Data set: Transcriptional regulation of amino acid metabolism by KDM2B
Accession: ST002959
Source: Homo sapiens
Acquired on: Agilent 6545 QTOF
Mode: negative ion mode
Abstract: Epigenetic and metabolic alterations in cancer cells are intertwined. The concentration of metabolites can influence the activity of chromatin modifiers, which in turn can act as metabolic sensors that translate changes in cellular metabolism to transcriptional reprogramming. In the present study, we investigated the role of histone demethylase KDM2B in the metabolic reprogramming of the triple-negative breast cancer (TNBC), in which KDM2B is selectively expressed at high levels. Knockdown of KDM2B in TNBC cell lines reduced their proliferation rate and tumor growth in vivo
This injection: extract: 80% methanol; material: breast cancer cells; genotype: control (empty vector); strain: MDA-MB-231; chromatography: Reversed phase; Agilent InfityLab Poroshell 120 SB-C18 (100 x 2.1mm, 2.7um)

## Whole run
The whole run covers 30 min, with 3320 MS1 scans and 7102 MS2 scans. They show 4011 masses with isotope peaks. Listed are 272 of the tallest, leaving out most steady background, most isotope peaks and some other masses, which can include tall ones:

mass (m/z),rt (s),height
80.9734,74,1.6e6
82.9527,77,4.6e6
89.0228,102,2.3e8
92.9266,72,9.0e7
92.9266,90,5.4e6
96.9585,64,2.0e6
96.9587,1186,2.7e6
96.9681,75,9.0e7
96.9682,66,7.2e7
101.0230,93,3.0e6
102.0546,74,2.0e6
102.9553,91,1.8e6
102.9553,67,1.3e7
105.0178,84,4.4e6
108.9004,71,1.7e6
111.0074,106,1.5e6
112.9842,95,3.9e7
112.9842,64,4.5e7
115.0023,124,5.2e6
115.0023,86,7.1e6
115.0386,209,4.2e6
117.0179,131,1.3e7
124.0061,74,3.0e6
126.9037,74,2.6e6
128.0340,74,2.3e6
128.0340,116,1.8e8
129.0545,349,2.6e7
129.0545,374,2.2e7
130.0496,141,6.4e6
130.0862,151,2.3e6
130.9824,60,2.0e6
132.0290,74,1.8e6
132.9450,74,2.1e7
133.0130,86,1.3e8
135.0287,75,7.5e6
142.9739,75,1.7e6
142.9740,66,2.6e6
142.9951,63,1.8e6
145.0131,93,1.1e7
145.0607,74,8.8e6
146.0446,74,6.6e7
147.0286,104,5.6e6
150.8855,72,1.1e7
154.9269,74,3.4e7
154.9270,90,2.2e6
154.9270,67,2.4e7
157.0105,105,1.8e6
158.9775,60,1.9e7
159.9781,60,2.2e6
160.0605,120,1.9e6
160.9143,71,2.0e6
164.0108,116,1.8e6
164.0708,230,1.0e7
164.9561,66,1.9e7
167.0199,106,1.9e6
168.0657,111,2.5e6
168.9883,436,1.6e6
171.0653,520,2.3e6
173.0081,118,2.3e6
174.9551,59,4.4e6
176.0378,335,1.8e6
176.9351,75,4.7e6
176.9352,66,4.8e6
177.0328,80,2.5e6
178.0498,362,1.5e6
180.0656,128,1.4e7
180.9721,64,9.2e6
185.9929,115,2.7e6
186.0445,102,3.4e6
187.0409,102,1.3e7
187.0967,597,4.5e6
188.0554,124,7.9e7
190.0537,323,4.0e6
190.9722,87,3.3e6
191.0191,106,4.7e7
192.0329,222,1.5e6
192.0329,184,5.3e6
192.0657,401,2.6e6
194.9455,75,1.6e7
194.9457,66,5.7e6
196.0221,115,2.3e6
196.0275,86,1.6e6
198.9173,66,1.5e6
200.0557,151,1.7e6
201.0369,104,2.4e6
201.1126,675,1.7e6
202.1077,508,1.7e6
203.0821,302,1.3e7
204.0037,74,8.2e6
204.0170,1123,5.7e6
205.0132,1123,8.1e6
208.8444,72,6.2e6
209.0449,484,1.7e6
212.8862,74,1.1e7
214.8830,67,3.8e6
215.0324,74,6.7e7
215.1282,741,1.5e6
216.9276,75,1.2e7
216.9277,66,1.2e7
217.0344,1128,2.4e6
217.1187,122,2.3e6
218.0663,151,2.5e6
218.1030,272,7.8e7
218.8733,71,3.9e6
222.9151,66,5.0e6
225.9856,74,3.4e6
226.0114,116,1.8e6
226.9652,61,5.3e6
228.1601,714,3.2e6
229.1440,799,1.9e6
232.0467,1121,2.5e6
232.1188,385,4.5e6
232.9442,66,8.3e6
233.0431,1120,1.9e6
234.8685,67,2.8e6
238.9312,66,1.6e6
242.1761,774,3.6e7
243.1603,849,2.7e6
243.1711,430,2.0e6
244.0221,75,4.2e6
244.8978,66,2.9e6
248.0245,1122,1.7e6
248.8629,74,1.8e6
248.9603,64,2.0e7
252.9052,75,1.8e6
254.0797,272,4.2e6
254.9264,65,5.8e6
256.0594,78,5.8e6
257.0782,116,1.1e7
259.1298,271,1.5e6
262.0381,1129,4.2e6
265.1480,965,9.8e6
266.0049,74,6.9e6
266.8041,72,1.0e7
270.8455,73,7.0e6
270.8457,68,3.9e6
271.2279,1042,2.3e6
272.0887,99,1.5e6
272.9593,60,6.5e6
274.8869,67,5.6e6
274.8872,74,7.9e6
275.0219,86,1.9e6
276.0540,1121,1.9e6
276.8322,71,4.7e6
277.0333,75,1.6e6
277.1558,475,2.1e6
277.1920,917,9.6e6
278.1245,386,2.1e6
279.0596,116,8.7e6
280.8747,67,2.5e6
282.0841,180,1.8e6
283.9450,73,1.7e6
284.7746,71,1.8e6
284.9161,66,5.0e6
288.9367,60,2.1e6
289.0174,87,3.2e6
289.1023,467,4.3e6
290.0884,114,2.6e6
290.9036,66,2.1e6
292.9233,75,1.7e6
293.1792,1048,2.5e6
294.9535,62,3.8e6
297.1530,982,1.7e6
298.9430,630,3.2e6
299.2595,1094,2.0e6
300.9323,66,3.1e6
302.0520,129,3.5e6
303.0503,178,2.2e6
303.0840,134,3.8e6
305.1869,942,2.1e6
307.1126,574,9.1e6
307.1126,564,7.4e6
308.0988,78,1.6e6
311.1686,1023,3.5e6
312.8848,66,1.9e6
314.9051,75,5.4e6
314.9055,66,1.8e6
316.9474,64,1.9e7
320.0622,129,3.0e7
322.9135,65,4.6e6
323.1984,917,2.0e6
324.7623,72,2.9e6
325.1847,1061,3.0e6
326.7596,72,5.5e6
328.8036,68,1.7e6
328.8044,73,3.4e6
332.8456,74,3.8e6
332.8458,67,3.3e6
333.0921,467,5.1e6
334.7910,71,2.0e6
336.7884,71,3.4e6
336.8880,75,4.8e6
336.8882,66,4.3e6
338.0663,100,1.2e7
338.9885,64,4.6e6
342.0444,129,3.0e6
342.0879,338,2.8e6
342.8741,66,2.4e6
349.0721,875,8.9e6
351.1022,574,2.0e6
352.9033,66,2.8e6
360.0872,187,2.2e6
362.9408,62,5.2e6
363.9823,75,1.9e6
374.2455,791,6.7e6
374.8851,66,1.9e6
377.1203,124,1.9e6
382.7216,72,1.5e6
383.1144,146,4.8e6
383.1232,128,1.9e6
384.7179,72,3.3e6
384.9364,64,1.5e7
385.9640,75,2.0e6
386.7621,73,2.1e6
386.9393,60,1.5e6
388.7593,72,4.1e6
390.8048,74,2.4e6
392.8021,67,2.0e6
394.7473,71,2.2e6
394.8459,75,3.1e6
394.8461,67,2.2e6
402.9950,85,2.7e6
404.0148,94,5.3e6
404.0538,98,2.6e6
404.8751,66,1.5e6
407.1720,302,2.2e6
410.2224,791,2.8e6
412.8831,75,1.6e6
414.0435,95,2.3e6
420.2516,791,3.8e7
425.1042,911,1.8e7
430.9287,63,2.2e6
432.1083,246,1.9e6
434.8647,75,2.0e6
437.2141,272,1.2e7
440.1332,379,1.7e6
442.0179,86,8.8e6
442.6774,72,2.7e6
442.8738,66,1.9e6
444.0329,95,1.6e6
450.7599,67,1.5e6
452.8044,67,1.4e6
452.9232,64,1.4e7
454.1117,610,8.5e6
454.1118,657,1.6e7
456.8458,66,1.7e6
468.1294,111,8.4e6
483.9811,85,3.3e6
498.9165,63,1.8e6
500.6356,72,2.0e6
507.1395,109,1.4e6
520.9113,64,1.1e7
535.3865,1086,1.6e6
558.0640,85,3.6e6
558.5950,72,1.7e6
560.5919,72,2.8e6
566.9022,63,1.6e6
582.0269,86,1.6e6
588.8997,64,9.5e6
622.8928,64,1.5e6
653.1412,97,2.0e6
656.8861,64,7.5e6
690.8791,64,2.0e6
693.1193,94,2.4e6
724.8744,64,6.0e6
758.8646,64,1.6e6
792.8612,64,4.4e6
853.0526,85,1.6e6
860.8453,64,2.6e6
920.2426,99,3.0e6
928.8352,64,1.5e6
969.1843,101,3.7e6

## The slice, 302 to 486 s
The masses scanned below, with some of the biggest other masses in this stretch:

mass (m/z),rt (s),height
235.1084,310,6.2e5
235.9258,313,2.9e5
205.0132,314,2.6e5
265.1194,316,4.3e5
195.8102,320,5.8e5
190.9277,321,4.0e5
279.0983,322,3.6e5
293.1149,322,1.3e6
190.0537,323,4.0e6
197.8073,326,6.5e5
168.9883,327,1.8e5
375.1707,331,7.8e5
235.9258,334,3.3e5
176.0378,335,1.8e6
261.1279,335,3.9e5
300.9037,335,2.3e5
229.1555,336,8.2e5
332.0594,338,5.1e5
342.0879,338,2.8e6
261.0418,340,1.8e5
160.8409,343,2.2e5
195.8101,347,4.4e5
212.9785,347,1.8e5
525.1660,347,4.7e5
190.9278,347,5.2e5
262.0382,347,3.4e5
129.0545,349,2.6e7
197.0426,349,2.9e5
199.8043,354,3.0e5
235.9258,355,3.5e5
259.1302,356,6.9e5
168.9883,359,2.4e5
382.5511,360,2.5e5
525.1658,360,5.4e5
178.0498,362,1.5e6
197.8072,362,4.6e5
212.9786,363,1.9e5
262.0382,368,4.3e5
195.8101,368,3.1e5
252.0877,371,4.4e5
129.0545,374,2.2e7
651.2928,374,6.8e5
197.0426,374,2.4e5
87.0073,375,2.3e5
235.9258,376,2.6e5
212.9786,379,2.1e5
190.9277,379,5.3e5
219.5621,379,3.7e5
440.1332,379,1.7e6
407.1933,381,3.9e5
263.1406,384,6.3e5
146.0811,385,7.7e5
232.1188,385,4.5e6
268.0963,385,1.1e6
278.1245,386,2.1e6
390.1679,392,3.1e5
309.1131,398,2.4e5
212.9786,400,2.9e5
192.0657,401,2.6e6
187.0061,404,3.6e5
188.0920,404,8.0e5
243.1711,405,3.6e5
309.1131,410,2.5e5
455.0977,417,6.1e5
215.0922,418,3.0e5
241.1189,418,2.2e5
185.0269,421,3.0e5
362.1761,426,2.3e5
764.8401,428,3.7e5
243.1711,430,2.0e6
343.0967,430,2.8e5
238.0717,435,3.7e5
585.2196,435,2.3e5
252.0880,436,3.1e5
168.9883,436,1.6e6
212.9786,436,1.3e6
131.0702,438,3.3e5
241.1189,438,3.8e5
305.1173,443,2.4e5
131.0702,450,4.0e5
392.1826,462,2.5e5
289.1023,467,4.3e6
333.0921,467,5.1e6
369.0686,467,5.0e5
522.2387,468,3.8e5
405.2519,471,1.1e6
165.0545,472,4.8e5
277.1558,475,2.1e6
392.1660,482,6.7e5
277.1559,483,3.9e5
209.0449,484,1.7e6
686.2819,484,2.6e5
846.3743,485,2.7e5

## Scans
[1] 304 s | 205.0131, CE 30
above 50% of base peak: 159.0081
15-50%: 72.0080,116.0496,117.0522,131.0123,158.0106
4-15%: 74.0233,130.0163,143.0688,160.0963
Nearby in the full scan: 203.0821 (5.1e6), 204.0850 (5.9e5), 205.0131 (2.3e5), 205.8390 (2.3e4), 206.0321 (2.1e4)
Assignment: Precursor loses C2H2O3 to 131.0123.

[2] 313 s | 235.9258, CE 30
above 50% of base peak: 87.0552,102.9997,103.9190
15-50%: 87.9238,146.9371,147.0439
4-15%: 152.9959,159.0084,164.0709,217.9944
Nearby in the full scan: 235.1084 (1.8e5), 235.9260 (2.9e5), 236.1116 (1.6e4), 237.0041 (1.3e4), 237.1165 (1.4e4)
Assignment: Likely inorganic or metal-containing ion. A better scan would help confirm this.

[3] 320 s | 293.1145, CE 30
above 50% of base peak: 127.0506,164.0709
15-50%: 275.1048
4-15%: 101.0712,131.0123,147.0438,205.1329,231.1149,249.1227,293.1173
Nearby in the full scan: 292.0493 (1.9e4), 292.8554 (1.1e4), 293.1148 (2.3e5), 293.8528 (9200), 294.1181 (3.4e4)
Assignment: Likely 4-amino-4-[(1-carboxy-2-phenylethyl)carbamoyl]butanoic acid, NC(CCC(=O)O)C(=O)NC(Cc1ccccc1)C(=O)O or a close isomer (C14H18N2O5, [M-H]-). Class: Carboxylic acids and derivatives.
Assigned peaks: 101.0712 = C4H9N2O- | 127.0506 = C5H7N2O2- | 147.0438 = C9H7O2- | 164.0709 = C9H10NO2- | 205.1329 = C12H17N2O- | 249.1227 = C13H17N2O3-

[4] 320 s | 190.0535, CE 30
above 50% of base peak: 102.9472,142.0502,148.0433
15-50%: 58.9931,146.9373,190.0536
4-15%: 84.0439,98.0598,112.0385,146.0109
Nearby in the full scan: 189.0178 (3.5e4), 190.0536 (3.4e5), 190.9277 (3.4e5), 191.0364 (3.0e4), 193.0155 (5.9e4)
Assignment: Tentatively N-acetyl-dl-methionine, CSCCC(NC(C)=O)C(=O)O (C7H13NO3S, [M-H]-).

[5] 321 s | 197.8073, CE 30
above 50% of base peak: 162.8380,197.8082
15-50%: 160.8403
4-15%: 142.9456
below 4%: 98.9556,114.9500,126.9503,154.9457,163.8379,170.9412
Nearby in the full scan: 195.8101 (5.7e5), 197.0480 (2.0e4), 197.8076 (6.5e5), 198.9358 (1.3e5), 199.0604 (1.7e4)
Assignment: Likely inorganic or metal-containing ion.

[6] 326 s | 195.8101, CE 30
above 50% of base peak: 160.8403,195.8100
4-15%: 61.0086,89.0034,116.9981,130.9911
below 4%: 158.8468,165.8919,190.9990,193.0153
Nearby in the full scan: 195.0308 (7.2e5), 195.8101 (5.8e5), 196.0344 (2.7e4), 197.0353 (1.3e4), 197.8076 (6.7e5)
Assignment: Likely inorganic or metal-containing ion. The spectrum may be mixed.

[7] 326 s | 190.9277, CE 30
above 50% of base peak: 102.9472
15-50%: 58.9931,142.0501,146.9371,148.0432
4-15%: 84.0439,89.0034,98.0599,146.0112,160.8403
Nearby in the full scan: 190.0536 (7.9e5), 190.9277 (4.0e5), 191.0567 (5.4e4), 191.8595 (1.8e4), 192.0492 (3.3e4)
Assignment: Precursor loses CO2 to 146.9371.

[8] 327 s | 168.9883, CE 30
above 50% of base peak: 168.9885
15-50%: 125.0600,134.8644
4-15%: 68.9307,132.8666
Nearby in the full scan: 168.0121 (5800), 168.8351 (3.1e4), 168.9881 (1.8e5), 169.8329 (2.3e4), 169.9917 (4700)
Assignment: Likely inorganic or metal-containing ion.

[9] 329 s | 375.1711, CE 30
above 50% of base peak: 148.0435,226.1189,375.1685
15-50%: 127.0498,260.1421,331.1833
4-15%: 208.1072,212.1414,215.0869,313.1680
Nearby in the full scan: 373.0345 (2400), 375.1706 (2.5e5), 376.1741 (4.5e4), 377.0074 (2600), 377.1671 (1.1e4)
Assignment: Composition C15H27N4O5S-; not identified further.

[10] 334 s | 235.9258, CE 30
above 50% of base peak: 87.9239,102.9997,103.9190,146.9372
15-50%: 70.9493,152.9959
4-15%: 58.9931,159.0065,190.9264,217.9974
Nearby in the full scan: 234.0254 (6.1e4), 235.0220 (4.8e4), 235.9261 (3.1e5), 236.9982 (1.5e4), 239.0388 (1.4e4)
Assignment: Likely inorganic or metal-containing ion.

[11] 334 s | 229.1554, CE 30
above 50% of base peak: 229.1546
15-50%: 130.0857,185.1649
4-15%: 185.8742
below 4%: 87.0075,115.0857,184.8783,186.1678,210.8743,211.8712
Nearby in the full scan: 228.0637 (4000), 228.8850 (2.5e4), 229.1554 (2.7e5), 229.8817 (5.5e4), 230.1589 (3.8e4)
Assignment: Precursor loses CO2 to 185.1649.

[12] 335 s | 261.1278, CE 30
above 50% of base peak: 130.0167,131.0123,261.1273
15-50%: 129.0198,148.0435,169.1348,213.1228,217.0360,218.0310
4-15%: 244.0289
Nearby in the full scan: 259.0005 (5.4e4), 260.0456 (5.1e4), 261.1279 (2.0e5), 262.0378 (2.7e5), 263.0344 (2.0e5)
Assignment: Precursor loses CH4S to 213.1228. Candidate ion formulas, none certain: C11H21N2O3S-, score 0.35.

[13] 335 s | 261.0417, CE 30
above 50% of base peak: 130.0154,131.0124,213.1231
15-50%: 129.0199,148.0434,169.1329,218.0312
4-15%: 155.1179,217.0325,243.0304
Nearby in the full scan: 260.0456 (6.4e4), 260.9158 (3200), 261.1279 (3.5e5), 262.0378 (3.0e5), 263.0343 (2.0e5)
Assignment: The ion at 130.0154 would be the monomer if this is a proton-bound dimer.

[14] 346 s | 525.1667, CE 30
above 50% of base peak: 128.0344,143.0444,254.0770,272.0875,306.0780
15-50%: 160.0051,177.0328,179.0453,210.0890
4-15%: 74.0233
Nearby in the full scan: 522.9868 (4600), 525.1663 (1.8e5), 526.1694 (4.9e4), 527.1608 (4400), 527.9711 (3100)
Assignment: Candidate ion formulas, none certain: C22H29N4O9S-, score 0.10.

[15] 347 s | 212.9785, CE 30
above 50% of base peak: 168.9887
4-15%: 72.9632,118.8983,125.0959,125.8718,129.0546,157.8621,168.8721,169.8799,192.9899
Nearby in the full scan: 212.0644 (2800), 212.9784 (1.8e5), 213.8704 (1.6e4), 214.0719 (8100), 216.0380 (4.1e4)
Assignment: Likely inorganic or metal-containing ion.

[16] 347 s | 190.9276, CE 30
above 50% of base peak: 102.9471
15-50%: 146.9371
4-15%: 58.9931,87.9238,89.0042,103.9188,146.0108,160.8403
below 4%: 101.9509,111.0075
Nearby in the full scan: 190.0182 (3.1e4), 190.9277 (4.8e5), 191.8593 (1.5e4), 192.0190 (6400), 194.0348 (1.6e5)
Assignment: Likely inorganic or metal-containing ion.

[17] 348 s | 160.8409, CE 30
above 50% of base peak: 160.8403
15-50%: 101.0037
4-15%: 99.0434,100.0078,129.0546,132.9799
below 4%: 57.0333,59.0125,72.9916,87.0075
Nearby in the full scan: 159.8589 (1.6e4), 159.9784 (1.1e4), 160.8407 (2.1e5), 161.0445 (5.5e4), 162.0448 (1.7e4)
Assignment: Unassigned.

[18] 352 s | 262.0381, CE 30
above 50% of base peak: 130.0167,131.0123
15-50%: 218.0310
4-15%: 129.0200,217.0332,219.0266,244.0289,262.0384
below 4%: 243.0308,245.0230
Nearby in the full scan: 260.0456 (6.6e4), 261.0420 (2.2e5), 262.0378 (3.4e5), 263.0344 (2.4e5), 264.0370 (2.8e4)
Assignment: Likely metal adduct ion.

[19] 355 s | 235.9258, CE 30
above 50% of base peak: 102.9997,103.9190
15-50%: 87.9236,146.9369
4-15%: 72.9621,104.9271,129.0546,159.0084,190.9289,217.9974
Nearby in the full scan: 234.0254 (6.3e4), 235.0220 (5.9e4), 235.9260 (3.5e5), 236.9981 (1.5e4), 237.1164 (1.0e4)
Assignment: Likely inorganic or metal-containing ion.

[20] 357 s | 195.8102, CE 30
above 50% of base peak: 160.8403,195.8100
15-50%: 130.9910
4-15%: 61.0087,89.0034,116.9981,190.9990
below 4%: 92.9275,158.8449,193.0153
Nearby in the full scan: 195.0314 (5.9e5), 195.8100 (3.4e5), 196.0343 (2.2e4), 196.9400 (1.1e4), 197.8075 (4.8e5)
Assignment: Likely inorganic or metal-containing ion. The spectrum may be mixed.

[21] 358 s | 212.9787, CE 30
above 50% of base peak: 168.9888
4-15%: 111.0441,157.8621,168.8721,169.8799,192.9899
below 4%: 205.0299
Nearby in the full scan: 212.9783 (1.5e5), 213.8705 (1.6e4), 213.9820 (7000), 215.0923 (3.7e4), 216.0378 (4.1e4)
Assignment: Likely PFBA, O=C(O)C(F)(F)C(F)(F)C(F)(F)F (C4HF7O2, [M-H]-). A better scan would help confirm this.
Assigned peaks: 168.9888 = C3F7-
Chance of each structure for C4HF7O2 [M-H]-: 0.89 PFBA, O=C(O)C(F)(F)C(F)(F)C(F)(F)F | 0.11 other

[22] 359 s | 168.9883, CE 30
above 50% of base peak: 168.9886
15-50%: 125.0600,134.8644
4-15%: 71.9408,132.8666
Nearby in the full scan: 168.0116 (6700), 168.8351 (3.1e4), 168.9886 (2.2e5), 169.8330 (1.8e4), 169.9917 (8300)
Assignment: Likely inorganic or metal-containing ion.

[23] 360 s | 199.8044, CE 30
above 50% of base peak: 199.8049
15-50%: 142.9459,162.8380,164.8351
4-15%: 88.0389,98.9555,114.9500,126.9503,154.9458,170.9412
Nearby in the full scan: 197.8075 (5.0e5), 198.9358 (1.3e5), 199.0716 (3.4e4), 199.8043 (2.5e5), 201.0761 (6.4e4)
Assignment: Likely inorganic or metal-containing ion.

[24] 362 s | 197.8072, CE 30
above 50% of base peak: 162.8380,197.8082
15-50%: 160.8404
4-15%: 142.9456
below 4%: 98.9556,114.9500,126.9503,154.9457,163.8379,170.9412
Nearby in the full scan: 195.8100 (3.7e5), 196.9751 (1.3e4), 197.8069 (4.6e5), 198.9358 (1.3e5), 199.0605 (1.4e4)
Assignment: Likely inorganic or metal-containing ion.

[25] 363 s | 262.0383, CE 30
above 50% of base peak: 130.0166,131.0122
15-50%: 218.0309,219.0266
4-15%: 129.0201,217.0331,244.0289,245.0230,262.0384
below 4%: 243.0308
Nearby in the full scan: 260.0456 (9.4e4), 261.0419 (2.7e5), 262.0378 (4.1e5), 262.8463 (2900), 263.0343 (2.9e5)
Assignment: Likely metal adduct ion.

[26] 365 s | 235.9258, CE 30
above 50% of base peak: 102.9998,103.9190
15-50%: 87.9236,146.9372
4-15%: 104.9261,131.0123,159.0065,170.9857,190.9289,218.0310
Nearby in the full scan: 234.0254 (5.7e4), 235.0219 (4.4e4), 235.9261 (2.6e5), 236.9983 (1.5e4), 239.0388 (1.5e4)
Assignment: Likely inorganic or metal-containing ion.

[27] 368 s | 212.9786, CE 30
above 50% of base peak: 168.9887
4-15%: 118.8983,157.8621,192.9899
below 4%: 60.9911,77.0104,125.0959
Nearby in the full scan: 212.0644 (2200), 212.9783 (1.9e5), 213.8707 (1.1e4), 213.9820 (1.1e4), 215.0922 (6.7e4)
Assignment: PFBA, O=C(O)C(F)(F)C(F)(F)C(F)(F)F; C4HF7O2, [M-H]-. No standard was run.
Assigned peaks: 168.9887 = C3F7-
Chance of each structure for C4HF7O2 [M-H]-: 0.95 PFBA, O=C(O)C(F)(F)C(F)(F)C(F)(F)F | 0.05 other

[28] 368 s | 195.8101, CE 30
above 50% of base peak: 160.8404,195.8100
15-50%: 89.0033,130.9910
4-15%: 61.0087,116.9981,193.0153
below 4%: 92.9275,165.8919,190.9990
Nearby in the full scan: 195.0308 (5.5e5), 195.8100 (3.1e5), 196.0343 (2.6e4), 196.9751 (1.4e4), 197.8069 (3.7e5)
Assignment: Likely inorganic or metal-containing ion. The spectrum may be mixed.

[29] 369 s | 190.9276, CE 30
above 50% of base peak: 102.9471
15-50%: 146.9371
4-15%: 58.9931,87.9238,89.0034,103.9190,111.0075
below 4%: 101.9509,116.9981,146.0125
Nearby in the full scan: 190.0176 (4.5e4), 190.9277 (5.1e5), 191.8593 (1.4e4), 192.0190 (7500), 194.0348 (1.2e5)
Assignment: Likely inorganic or metal-containing ion.

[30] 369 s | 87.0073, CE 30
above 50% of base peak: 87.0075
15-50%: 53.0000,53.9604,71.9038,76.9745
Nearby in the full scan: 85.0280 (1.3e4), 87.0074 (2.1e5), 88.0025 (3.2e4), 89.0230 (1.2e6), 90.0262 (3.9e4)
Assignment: Likely inorganic or metal-containing ion.

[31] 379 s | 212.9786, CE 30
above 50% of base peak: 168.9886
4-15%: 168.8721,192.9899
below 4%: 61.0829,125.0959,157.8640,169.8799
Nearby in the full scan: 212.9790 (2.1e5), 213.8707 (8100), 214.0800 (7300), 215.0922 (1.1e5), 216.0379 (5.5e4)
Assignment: PFBA, O=C(O)C(F)(F)C(F)(F)C(F)(F)F; C4HF7O2, [M-H]-. No standard was run.
Assigned peaks: 168.9886 = C3F7-
Chance of each structure for C4HF7O2 [M-H]-: 0.95 PFBA, O=C(O)C(F)(F)C(F)(F)C(F)(F)F | 0.05 other

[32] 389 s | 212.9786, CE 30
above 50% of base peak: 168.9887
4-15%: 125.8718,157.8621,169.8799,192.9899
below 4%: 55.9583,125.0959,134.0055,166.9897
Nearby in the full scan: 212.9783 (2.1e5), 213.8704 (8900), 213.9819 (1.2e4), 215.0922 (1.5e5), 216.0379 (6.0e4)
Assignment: PFBA, O=C(O)C(F)(F)C(F)(F)C(F)(F)F; C4HF7O2, [M-H]-. No standard was run.
Assigned peaks: 168.9887 = C3F7-
Chance of each structure for C4HF7O2 [M-H]-: 0.94 PFBA, O=C(O)C(F)(F)C(F)(F)C(F)(F)F | 0.06 other

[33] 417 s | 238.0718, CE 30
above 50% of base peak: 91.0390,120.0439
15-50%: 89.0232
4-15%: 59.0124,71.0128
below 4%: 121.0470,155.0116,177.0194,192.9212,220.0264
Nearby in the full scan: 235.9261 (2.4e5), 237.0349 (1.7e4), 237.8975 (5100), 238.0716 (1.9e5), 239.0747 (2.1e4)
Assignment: C11H12NO5- fits the precursor's mass; [M-H]- of C11H13NO5. Structure not assigned.
Assigned peaks: 59.0124 = C2H3O2- | 71.0128 = C3H3O2- | 89.0232 = C3H5O3- | 91.0390 = C3H7O3- | 120.0439 = C7H6NO-

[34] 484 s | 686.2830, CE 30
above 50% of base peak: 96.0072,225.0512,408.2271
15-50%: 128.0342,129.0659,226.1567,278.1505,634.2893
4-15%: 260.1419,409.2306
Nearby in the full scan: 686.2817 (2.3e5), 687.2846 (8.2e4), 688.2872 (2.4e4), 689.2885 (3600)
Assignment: No confident match or formula.

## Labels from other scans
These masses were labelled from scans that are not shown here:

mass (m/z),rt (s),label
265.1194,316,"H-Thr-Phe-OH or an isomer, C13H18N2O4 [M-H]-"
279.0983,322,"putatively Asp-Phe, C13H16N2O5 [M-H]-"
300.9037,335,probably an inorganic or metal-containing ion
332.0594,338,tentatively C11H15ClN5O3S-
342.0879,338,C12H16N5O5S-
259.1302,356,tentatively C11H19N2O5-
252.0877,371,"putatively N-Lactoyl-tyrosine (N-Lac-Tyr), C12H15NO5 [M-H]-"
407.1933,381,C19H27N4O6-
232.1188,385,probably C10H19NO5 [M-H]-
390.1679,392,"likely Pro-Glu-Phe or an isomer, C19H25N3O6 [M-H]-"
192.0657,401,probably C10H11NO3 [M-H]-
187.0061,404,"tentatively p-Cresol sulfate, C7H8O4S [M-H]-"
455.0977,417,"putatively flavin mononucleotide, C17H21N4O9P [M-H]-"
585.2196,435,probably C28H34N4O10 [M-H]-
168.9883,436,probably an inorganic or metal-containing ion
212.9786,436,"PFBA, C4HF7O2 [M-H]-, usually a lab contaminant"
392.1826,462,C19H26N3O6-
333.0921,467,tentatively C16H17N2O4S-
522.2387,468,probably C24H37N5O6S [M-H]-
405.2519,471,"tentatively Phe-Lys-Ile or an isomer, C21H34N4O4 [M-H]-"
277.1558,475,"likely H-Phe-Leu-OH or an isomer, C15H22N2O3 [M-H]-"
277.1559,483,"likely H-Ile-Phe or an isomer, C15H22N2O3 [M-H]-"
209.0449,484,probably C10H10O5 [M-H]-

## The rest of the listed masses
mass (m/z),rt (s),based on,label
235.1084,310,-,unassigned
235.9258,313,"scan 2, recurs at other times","probably an inorganic or metal-containing ion (perhaps background, or a peak's tail)"
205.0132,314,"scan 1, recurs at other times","unassigned (perhaps background, or a peak's tail)"
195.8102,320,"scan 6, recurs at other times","probably an inorganic or metal-containing ion (perhaps background, or a peak's tail)"
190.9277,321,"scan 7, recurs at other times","unassigned (perhaps background, or a peak's tail)"
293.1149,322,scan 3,"likely 4-amino-4-[(1-carboxy-2-phenylethyl)carbamoyl]butanoic acid or an isomer, C14H18N2O5 [M-H]-"
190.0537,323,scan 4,"tentatively N-acetyl-dl-methionine, C7H13NO3S [M-H]-"
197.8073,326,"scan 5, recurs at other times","probably an inorganic or metal-containing ion (perhaps background, or a peak's tail)"
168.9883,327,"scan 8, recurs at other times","probably an inorganic or metal-containing ion (perhaps background, or a peak's tail)"
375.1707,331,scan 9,probably C15H27N4O5S-
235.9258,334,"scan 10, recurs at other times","probably an inorganic or metal-containing ion (perhaps background, or a peak's tail)"
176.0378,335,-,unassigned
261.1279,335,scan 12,unassigned
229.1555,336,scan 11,unassigned
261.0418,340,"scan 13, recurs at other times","unassigned (perhaps background, or a peak's tail)"
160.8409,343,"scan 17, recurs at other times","unassigned (perhaps background, or a peak's tail)"
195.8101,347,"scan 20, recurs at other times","probably an inorganic or metal-containing ion (perhaps background, or a peak's tail)"
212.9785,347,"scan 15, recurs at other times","probably an inorganic or metal-containing ion (perhaps background, or a peak's tail)"
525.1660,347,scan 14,unassigned
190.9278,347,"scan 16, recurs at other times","probably an inorganic or metal-containing ion (perhaps background, or a peak's tail)"
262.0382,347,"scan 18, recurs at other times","probably a metal adduct ion (perhaps background, or a peak's tail)"
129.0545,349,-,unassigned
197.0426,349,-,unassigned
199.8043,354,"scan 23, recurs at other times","probably an inorganic or metal-containing ion (perhaps background, or a peak's tail)"
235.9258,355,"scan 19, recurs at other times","probably an inorganic or metal-containing ion (perhaps background, or a peak's tail)"
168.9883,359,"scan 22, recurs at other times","probably an inorganic or metal-containing ion (perhaps background, or a peak's tail)"
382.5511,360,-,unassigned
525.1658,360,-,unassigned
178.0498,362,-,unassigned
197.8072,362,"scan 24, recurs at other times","probably an inorganic or metal-containing ion (perhaps background, or a peak's tail)"
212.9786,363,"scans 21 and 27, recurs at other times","likely PFBA, C4HF7O2 [M-H]-, usually a lab contaminant (perhaps background, or a peak's tail)"
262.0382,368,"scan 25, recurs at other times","probably a metal adduct ion (perhaps background, or a peak's tail)"
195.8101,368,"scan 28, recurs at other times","probably an inorganic or metal-containing ion (perhaps background, or a peak's tail)"
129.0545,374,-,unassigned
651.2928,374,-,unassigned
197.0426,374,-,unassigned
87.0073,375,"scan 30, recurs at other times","probably an inorganic or metal-containing ion (perhaps background, or a peak's tail)"
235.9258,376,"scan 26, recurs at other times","probably an inorganic or metal-containing ion (perhaps background, or a peak's tail)"
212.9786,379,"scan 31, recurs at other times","PFBA, C4HF7O2 [M-H]-, usually a lab contaminant (perhaps background, or a peak's tail)"
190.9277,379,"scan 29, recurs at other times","probably an inorganic or metal-containing ion (perhaps background, or a peak's tail)"
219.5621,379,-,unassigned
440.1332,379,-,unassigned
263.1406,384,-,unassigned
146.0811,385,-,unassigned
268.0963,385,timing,probably [M+Cl]- of the molecule that gives 232.1188 (C10H19NO5)
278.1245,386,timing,probably [M+HCOO]- of the molecule that gives 232.1188 (C10H19NO5)
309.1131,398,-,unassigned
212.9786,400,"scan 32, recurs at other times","PFBA, C4HF7O2 [M-H]-, usually a lab contaminant (perhaps background, or a peak's tail)"
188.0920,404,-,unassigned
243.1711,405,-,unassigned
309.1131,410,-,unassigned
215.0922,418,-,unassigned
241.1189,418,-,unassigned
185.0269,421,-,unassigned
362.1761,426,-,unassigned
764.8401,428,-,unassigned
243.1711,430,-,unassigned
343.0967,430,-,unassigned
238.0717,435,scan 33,probably C11H13NO5 [M-H]-
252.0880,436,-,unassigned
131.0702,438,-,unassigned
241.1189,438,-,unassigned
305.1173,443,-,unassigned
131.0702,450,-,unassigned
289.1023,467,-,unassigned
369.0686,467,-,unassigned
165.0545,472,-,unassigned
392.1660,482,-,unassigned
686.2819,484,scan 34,unassigned
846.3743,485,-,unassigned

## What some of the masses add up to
- At 385 s, 3 masses probably come from one molecule, C10H19NO5: 232.1188 [M-H]-, 278.1245 [M+HCOO]- and 268.0963 [M+Cl]-.